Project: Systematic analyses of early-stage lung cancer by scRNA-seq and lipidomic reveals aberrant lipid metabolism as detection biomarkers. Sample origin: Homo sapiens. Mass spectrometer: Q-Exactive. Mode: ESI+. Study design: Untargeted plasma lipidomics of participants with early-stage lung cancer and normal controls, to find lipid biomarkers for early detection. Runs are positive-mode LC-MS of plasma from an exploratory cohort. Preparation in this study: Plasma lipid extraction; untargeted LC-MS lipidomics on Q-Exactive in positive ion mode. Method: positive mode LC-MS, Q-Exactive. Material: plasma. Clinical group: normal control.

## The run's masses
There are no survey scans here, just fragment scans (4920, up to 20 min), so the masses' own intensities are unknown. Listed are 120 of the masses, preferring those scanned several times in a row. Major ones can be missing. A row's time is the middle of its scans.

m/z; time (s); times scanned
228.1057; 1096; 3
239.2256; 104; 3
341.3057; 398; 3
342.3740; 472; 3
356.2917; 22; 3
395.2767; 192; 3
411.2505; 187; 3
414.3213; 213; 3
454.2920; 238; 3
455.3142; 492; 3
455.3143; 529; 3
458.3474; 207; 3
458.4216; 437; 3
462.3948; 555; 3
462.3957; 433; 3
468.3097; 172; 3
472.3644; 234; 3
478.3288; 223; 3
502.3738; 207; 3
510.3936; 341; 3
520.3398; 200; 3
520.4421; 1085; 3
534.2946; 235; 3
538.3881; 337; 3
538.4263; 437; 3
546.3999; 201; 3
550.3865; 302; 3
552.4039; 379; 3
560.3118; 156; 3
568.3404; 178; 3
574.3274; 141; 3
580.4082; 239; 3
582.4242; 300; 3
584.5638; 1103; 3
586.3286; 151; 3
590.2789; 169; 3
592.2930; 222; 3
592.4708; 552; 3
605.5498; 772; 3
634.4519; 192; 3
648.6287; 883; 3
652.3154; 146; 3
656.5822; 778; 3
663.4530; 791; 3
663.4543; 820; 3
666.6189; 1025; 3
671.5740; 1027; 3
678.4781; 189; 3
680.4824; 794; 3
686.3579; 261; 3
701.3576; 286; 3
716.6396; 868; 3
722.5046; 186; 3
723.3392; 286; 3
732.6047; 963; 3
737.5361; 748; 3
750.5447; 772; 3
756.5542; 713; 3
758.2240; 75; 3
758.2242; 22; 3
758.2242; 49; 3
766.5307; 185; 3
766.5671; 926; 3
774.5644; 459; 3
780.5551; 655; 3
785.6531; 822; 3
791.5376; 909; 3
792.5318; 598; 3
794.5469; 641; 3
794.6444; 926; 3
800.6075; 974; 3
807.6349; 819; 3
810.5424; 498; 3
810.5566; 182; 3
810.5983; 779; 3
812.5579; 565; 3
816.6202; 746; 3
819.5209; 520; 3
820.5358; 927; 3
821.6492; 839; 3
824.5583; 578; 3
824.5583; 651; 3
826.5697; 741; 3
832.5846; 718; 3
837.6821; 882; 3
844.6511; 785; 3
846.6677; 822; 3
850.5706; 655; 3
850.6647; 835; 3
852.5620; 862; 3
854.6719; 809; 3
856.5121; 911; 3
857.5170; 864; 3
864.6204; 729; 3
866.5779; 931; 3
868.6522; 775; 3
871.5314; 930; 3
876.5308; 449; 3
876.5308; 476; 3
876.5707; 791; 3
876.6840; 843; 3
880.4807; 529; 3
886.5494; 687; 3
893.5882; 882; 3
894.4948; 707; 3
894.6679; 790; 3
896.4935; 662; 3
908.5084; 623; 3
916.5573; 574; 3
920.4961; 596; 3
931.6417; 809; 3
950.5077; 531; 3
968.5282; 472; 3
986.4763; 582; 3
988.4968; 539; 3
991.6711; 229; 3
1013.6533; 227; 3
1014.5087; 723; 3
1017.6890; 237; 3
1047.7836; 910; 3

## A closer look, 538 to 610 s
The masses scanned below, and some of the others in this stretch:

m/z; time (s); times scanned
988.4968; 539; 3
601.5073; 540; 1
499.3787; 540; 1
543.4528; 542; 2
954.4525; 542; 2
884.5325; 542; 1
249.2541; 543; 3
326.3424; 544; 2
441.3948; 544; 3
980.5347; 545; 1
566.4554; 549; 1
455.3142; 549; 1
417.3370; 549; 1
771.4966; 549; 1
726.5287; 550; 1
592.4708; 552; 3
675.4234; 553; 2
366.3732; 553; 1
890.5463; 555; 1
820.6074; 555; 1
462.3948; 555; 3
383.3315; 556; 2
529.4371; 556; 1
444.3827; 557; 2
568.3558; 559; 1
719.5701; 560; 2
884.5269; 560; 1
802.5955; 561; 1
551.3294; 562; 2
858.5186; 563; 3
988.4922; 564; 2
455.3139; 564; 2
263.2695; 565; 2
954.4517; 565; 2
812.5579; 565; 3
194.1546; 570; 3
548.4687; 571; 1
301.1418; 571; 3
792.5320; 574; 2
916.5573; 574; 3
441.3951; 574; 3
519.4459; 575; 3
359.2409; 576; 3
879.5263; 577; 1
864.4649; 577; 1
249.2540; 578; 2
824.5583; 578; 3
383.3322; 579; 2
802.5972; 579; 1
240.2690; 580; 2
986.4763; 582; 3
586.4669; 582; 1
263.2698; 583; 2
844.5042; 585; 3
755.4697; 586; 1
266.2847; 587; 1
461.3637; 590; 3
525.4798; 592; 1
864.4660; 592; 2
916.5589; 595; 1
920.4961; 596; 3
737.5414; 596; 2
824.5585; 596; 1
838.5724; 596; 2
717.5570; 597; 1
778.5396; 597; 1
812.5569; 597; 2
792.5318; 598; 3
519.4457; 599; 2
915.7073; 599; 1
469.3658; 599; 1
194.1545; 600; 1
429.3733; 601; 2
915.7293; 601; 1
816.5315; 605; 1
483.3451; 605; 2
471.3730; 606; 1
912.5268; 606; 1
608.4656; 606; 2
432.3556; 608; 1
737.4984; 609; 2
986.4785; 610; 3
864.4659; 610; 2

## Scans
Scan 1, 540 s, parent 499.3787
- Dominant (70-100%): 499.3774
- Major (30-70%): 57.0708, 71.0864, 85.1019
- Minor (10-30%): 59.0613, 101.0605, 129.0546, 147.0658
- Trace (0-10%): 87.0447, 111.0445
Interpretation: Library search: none. No confident formula. Fragments with one fitting formula: 87.0447 C4H7O2+, 85.1019 C6H13+, 71.0864 C5H11+, 59.0613 C2H7N2+, 57.0708 C4H9+.

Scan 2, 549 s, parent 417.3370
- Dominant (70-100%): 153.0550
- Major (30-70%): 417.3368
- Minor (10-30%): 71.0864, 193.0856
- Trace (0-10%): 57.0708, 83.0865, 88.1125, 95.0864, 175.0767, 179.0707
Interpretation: Composition C27H45O3+; not identified further.
Assigned peaks:
- 57.0708 = C4H9+
- 71.0864 = C5H11+
- 83.0865 = C6H11+
- 95.0864 = C7H11+
- 153.0550 = C8H9O3+
- 175.0767 = C11H11O2+
- 179.0707 = C10H11O3+
- 193.0856 = C11H13O3+
- 417.3368 = precursor
Candidates for C27H44O3 [M+H]+, with the chance of each:
- CC(=CCC1=CC(=O)C(C)=C(O)C1=O)CCCC(C)CCCC(C)CCCC(C)C (0.07)
- 2-hexadecyl-2,8-dimethyl-3,4-dihydrochromene-5,6-dione, CCCCCCCCCCCCCCCCC1(C)CCC2=C(O1)C(C)=CC(=O)C2=O (0.04)
- something else (0.89)

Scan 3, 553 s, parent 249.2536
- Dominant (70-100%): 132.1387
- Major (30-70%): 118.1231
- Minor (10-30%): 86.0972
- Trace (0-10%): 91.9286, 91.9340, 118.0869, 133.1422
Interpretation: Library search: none. No confident formula. Fragments with one fitting formula: 132.1387 C7H18NO+, 118.1231 C6H16NO+.

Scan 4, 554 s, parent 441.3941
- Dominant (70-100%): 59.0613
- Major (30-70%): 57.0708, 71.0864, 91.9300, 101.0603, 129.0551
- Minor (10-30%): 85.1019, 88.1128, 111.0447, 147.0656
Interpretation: Ion C27H53O4+, likely [M+H]+ of C27H52O4; structure open. Likely class: Fatty Acyls.
Assigned peaks:
- 57.0708 = C4H9+
- 71.0864 = C5H11+
- 85.1019 = C6H13+
- 101.0603 = C5H9O2+
- 111.0447 = C6H7O2+
- 129.0551 = C6H9O3+
- 147.0656 = C6H11O4+
Candidates for C27H52O4 [M+H]+, with the chance of each:
- CCCCCCCCCCCCCOC(=O)CCCCC(=O)OCCCCCCCC (in silico) (0.14)
- something else (0.86)

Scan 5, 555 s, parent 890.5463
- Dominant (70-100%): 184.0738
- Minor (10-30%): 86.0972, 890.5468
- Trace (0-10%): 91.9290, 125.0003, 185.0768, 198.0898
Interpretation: Best ion formula, uncertain: C47H82NNaO11P+. Another ion of the same compound would help confirm this.
Assigned peaks:
- 86.0972 = C5H12N+
- 890.5468 = precursor

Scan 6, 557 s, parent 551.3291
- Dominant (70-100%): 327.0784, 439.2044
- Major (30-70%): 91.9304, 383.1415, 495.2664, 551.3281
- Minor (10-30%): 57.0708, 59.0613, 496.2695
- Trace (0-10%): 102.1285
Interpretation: Tentatively bis(2,4-ditert-butylphenyl) phenyl phosphate, CC(C)(C)c1ccc(OP(=O)(Oc2ccccc2)Oc2ccc(C(C)(C)C)cc2C(C)(C)C)c(C(C)(C)C)c1 (C34H47O4P, [M+H]+). Likely class: Organic phosphoric acids and derivatives.
Assigned peaks:
- 57.0708 = C4H9+
- 327.0784 = C18H16O4P+
- 383.1415 = C22H24O4P+ (loss of C12H24)
- 439.2044 = C26H32O4P+ (loss of C8H16)
- 495.2664 = C30H40O4P+ (loss of C4H8)
- 551.3281 = precursor
Candidates for C34H47O4P [M+H]+, with the chance of each:
- bis(2,4-ditert-butylphenyl) phenyl phosphate, CC(C)(C)c1ccc(OP(=O)(Oc2ccccc2)Oc2ccc(C(C)(C)C)cc2C(C)(C)C)c(C(C)(C)C)c1 (0.67)
- something else (0.33)

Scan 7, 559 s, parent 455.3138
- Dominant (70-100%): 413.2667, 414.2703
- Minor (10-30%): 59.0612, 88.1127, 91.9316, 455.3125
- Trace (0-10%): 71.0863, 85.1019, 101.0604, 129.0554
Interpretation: Best ion formula, uncertain: C27H44NaO4+.

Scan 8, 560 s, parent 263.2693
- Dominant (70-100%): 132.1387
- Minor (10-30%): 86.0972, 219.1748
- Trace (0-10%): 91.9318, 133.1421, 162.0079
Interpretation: Best ion formula, uncertain: C14H35N2O2+.
Assigned peaks:
- 86.0972 = C5H12N+
- 132.1387 = C7H18NO+ (loss of C7H17NO)

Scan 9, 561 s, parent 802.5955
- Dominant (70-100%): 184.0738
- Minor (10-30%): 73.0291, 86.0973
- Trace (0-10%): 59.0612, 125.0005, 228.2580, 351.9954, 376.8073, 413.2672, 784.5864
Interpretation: Lipid PC 36:2;O (C44H84NO9P, [M+H]+); chains and positions are not fixed.
Assigned peaks:
- 73.0291 = C3H5O2+
- 86.0973 = C5H12N+
- 125.0005 = C2H6O4P+
- 784.5864 = C44H83NO8P+ (loss of H2O)

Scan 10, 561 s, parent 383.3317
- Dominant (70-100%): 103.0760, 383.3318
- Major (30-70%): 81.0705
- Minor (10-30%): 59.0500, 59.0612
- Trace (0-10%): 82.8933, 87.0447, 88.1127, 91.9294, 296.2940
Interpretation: Composition C27H43O+; not identified further. This scan alone may not settle the call.

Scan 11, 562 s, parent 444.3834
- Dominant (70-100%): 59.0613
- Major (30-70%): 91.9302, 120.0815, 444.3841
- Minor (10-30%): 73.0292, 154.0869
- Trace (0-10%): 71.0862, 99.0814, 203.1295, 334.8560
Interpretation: Best ion formula, uncertain: C29H50NO2+. Another ion of the same compound would help confirm this. Much of the strong signal is not assigned to this ion.

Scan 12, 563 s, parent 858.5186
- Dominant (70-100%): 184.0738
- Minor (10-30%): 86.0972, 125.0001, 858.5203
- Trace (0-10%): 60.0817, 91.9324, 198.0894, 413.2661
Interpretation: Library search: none. No confident formula. Fragments with one fitting formula: 86.0972 C5H12N+, 60.0817 C3H10N+.

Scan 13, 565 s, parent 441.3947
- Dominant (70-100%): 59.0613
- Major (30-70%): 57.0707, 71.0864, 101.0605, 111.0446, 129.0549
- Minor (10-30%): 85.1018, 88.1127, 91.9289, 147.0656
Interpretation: Ion C27H53O4+, likely [M+H]+ of C27H52O4; structure open. Likely class: Fatty Acyls.
Assigned peaks:
- 57.0707 = C4H9+
- 71.0864 = C5H11+
- 85.1018 = C6H13+
- 101.0605 = C5H9O2+
- 111.0446 = C6H7O2+
- 129.0549 = C6H9O3+
- 147.0656 = C6H11O4+
Candidates for C27H52O4 [M+H]+, with the chance of each:
- CCCCCCCCCCCCCOC(=O)CCCCC(=O)OCCCCCCCC (in silico) (0.14)
- something else (0.86)

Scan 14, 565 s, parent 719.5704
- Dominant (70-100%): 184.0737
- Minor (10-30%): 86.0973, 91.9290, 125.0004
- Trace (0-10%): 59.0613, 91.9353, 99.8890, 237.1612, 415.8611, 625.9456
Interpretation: Ion C39H80N2O7P+, likely [M+H]+ of C39H79N2O7P; structure open.
Assigned peaks:
- 86.0973 = C5H12N+

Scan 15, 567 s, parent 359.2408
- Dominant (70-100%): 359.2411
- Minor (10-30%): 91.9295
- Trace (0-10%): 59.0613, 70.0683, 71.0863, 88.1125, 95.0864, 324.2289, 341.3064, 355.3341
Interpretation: Composition C17H36NaO6+; not identified further. Another ion of the same compound would help confirm this.

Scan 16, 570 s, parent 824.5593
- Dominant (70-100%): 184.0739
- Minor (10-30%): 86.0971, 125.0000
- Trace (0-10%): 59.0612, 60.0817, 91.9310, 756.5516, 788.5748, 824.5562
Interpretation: Likely the lipid PC 36:2 (C44H84NO8P, [M+K]+). Another ion of the same compound would help confirm this.
Assigned peaks:
- 86.0971 = C5H12N+
- 824.5562 = precursor

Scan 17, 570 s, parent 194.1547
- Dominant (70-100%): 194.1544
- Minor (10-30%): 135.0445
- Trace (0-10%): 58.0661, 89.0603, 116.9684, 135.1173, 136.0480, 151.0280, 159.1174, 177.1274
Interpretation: Ion C12H20NO+, likely [M+H]+ of C12H19NO; structure open.

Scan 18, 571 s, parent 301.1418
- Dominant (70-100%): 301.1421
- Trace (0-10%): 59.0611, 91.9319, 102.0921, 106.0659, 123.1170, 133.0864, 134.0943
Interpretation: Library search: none. No confident formula. Fragments with one fitting formula: 106.0659 C7H8N+, 59.0611 C2H7N2+.

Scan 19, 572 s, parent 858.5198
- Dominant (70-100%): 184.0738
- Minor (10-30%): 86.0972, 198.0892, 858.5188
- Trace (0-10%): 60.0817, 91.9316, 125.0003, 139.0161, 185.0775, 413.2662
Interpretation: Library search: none. No confident formula. Fragments with one fitting formula: 86.0972 C5H12N+, 60.0817 C3H10N+.

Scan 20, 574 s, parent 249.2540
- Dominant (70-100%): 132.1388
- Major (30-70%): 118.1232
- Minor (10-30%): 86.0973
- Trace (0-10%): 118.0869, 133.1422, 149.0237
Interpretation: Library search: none. No confident formula. Fragments with one fitting formula: 132.1388 C7H18NO+, 118.1232 C6H16NO+.

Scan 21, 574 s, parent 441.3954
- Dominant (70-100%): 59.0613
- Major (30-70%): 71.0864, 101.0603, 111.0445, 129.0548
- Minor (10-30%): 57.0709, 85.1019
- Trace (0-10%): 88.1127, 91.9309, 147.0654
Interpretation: Ion C27H53O4+, likely [M+H]+ of C27H52O4; structure open.
Assigned peaks:
- 57.0709 = C4H9+
- 71.0864 = C5H11+
- 85.1019 = C6H13+
- 101.0603 = C5H9O2+
- 111.0445 = C6H7O2+
- 129.0548 = C6H9O3+
- 147.0654 = C6H11O4+
Candidates for C27H52O4 [M+H]+, with the chance of each:
- CCCCCCCCCCCCCOC(=O)CCCCC(=O)OCCCCCCCC (in silico) (0.14)
- something else (0.86)

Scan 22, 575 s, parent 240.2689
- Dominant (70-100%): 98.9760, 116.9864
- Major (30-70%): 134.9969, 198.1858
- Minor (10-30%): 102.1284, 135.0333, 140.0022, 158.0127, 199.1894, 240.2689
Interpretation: Composition C16H34N+; not identified further. This scan alone may not settle the call. Much of the strong signal is not assigned to this ion.

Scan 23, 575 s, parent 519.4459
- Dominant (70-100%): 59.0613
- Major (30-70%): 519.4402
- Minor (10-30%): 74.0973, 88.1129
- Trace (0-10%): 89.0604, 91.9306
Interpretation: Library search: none. No confident formula. Fragments with one fitting formula: 88.1129 C5H14N+, 74.0973 C4H12N+, 59.0613 C2H7N2+.

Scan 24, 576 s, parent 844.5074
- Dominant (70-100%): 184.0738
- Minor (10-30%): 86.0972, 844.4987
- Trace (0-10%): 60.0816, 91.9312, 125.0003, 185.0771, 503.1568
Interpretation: Best ion formula, uncertain: C42H80KNO11P+. Another ion of the same compound would help confirm this.
Assigned peaks:
- 60.0816 = C3H10N+
- 86.0972 = C5H12N+

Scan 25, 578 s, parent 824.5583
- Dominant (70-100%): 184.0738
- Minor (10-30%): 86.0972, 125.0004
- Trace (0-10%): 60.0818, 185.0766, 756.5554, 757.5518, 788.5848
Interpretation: Likely the lipid PC 36:2 (C44H84NO8P, [M+K]+). Another ion of the same compound would help confirm this.
Assigned peaks:
- 86.0972 = C5H12N+

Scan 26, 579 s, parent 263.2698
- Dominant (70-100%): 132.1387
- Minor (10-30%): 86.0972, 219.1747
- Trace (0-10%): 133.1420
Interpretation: Best ion formula, uncertain: C14H35N2O2+.
Assigned peaks:
- 86.0972 = C5H12N+
- 132.1387 = C7H18NO+ (loss of C7H17NO)

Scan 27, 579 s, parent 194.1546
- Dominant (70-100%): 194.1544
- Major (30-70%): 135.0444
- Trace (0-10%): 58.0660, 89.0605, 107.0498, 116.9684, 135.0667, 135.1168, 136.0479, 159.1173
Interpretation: Ion C12H20NO+, likely [M+H]+ of C12H19NO; structure open.

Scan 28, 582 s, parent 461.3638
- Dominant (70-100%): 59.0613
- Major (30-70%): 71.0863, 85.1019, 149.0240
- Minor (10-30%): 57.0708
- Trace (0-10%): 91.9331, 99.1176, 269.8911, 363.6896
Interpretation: Composition C29H49O4+; not identified further. Likely class: Benzene and substituted derivatives.
Assigned peaks:
- 57.0708 = C4H9+
- 71.0863 = C5H11+
- 85.1019 = C6H13+
- 149.0240 = C8H5O3+

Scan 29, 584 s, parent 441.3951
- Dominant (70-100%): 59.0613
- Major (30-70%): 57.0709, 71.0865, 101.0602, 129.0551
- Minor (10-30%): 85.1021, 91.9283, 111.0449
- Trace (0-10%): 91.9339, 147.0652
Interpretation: Ion C27H53O4+, likely [M+H]+ of C27H52O4; structure open. Likely class: Fatty Acyls.
Assigned peaks:
- 57.0709 = C4H9+
- 71.0865 = C5H11+
- 85.1021 = C6H13+
- 101.0602 = C5H9O2+
- 111.0449 = C6H7O2+
- 129.0551 = C6H9O3+
- 147.0652 = C6H11O4+
Candidates for C27H52O4 [M+H]+, with the chance of each:
- CCCCCCCCCCCCCOC(=O)CCCCC(=O)OCCCCCCCC (in silico) (0.14)
- something else (0.86)

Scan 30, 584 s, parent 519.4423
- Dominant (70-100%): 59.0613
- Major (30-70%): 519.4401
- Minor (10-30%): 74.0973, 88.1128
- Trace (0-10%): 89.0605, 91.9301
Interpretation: Composition C31H60NaO4+; not identified further. Another ion of the same compound would help confirm this. Much of the strong signal is not assigned to this ion.

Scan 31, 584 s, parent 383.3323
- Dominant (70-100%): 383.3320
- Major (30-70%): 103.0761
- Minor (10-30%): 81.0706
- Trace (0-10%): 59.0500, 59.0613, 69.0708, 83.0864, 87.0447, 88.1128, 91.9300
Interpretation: Composition C27H43O+; not identified further. This scan alone may not settle the call.

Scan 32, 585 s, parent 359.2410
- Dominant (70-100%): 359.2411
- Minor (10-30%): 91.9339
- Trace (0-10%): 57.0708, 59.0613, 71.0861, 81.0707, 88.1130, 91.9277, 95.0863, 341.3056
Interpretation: Composition C17H36NaO6+; not identified further. Another ion of the same compound would help confirm this.

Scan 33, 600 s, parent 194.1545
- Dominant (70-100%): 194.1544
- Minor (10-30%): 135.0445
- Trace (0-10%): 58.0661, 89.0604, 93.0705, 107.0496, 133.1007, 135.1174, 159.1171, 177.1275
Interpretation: Ion C12H20NO+, likely [M+H]+ of C12H19NO; structure open.

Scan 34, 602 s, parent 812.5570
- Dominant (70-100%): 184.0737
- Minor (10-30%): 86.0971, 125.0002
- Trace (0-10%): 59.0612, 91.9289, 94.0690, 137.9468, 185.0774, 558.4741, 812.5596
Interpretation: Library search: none. No confident formula. Fragments with one fitting formula: 86.0971 C5H12N+, 59.0612 C2H7N2+.

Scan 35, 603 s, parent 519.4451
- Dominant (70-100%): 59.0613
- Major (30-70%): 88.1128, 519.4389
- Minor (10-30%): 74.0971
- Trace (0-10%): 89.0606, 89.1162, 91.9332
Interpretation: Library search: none. No confident formula. Fragments with one fitting formula: 88.1128 C5H14N+, 74.0971 C4H12N+, 59.0613 C2H7N2+.

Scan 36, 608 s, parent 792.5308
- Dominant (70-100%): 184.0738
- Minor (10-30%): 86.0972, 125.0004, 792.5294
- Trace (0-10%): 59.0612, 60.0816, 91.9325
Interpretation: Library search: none. No confident formula. Fragments with one fitting formula: 86.0972 C5H12N+, 59.0612 C2H7N2+.

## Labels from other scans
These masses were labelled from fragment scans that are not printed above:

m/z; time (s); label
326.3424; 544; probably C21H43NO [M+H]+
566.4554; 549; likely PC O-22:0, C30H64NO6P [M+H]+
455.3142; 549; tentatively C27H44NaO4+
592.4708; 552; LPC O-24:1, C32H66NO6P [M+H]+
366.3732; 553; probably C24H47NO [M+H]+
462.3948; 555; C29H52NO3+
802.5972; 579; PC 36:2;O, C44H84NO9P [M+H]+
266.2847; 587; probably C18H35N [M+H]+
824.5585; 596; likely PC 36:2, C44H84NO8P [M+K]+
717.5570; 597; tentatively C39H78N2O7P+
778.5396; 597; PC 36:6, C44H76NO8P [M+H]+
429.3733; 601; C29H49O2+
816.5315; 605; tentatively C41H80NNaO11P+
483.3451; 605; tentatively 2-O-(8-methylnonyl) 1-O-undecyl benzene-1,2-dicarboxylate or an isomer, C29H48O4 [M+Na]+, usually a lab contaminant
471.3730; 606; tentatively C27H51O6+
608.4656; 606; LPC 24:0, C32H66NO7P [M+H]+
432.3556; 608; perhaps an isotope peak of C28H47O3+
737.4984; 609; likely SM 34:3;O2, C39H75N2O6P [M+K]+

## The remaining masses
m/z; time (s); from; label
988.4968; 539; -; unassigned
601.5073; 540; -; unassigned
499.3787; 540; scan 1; unassigned
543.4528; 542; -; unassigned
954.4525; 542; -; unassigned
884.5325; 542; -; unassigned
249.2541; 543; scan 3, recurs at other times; unassigned (perhaps background, or a peak's tail)
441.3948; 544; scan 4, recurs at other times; probably C27H52O4 [M+H]+ (perhaps background, or a peak's tail)
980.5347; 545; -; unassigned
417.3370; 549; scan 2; C27H45O3+
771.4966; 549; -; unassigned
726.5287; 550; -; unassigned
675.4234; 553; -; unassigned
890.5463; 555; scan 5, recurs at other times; tentatively C47H82NNaO11P+ (perhaps background, or a peak's tail)
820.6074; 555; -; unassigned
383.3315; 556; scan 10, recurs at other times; probably C27H43O+ (perhaps background, or a peak's tail)
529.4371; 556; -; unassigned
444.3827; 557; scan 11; tentatively C29H50NO2+ (the spectrum may be mixed)
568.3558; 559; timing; probably [M+NH4]+ of the molecule that gives 551.3294 (tentatively bis(2,4-ditert-butylphenyl) phenyl phosphate), usually a lab contaminant
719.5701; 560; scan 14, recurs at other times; probably C39H79N2O7P [M+H]+ (perhaps background, or a peak's tail)
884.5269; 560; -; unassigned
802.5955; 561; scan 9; PC 36:2;O, C44H84NO9P [M+H]+
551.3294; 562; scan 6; tentatively bis(2,4-ditert-butylphenyl) phenyl phosphate, C34H47O4P [M+H]+, usually a lab contaminant
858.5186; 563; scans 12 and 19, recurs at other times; unassigned (perhaps background, or a peak's tail)
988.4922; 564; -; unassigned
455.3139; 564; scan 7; tentatively C27H44NaO4+
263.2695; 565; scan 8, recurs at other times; tentatively C14H35N2O2+ (perhaps background, or a peak's tail)
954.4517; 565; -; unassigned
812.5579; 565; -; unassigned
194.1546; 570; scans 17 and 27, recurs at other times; probably C12H19NO [M+H]+ (perhaps background, or a peak's tail)
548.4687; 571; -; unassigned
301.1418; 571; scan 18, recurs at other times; unassigned (perhaps background, or a peak's tail)
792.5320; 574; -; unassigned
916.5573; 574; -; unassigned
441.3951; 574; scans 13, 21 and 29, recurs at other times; probably C27H52O4 [M+H]+ (perhaps background, or a peak's tail)
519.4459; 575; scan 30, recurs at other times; probably C31H60NaO4+ (the spectrum may be mixed) (perhaps background, or a peak's tail)
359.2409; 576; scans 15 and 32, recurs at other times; probably C17H36NaO6+ (perhaps background, or a peak's tail)
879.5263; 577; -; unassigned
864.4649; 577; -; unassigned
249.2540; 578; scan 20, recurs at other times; unassigned (perhaps background, or a peak's tail)
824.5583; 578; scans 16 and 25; likely PC 36:2, C44H84NO8P [M+K]+
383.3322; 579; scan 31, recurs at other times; probably C27H43O+ (perhaps background, or a peak's tail)
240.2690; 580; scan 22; probably C16H34N+ (the spectrum may be mixed)
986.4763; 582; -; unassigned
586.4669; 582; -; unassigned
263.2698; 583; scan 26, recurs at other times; tentatively C14H35N2O2+ (perhaps background, or a peak's tail)
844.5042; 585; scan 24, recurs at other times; tentatively C42H80KNO11P+ (perhaps background, or a peak's tail)
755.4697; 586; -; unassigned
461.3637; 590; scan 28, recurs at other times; C29H49O4+ (perhaps background, or a peak's tail)
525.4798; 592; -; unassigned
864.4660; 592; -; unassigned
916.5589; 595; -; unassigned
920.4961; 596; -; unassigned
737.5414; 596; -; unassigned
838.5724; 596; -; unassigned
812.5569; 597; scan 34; unassigned
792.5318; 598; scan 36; unassigned
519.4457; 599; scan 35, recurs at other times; unassigned (perhaps background, or a peak's tail)
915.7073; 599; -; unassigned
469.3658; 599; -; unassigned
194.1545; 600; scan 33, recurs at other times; probably C12H19NO [M+H]+ (perhaps background, or a peak's tail)
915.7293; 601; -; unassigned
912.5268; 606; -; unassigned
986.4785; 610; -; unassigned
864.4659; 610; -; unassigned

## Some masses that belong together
- At 562 s, 2 masses probably come from one molecule, tentatively bis(2,4-ditert-butylphenyl) phenyl phosphate (C34H47O4P), usually a lab contaminant: 551.3294 [M+H]+ and 568.3558 [M+NH4]+.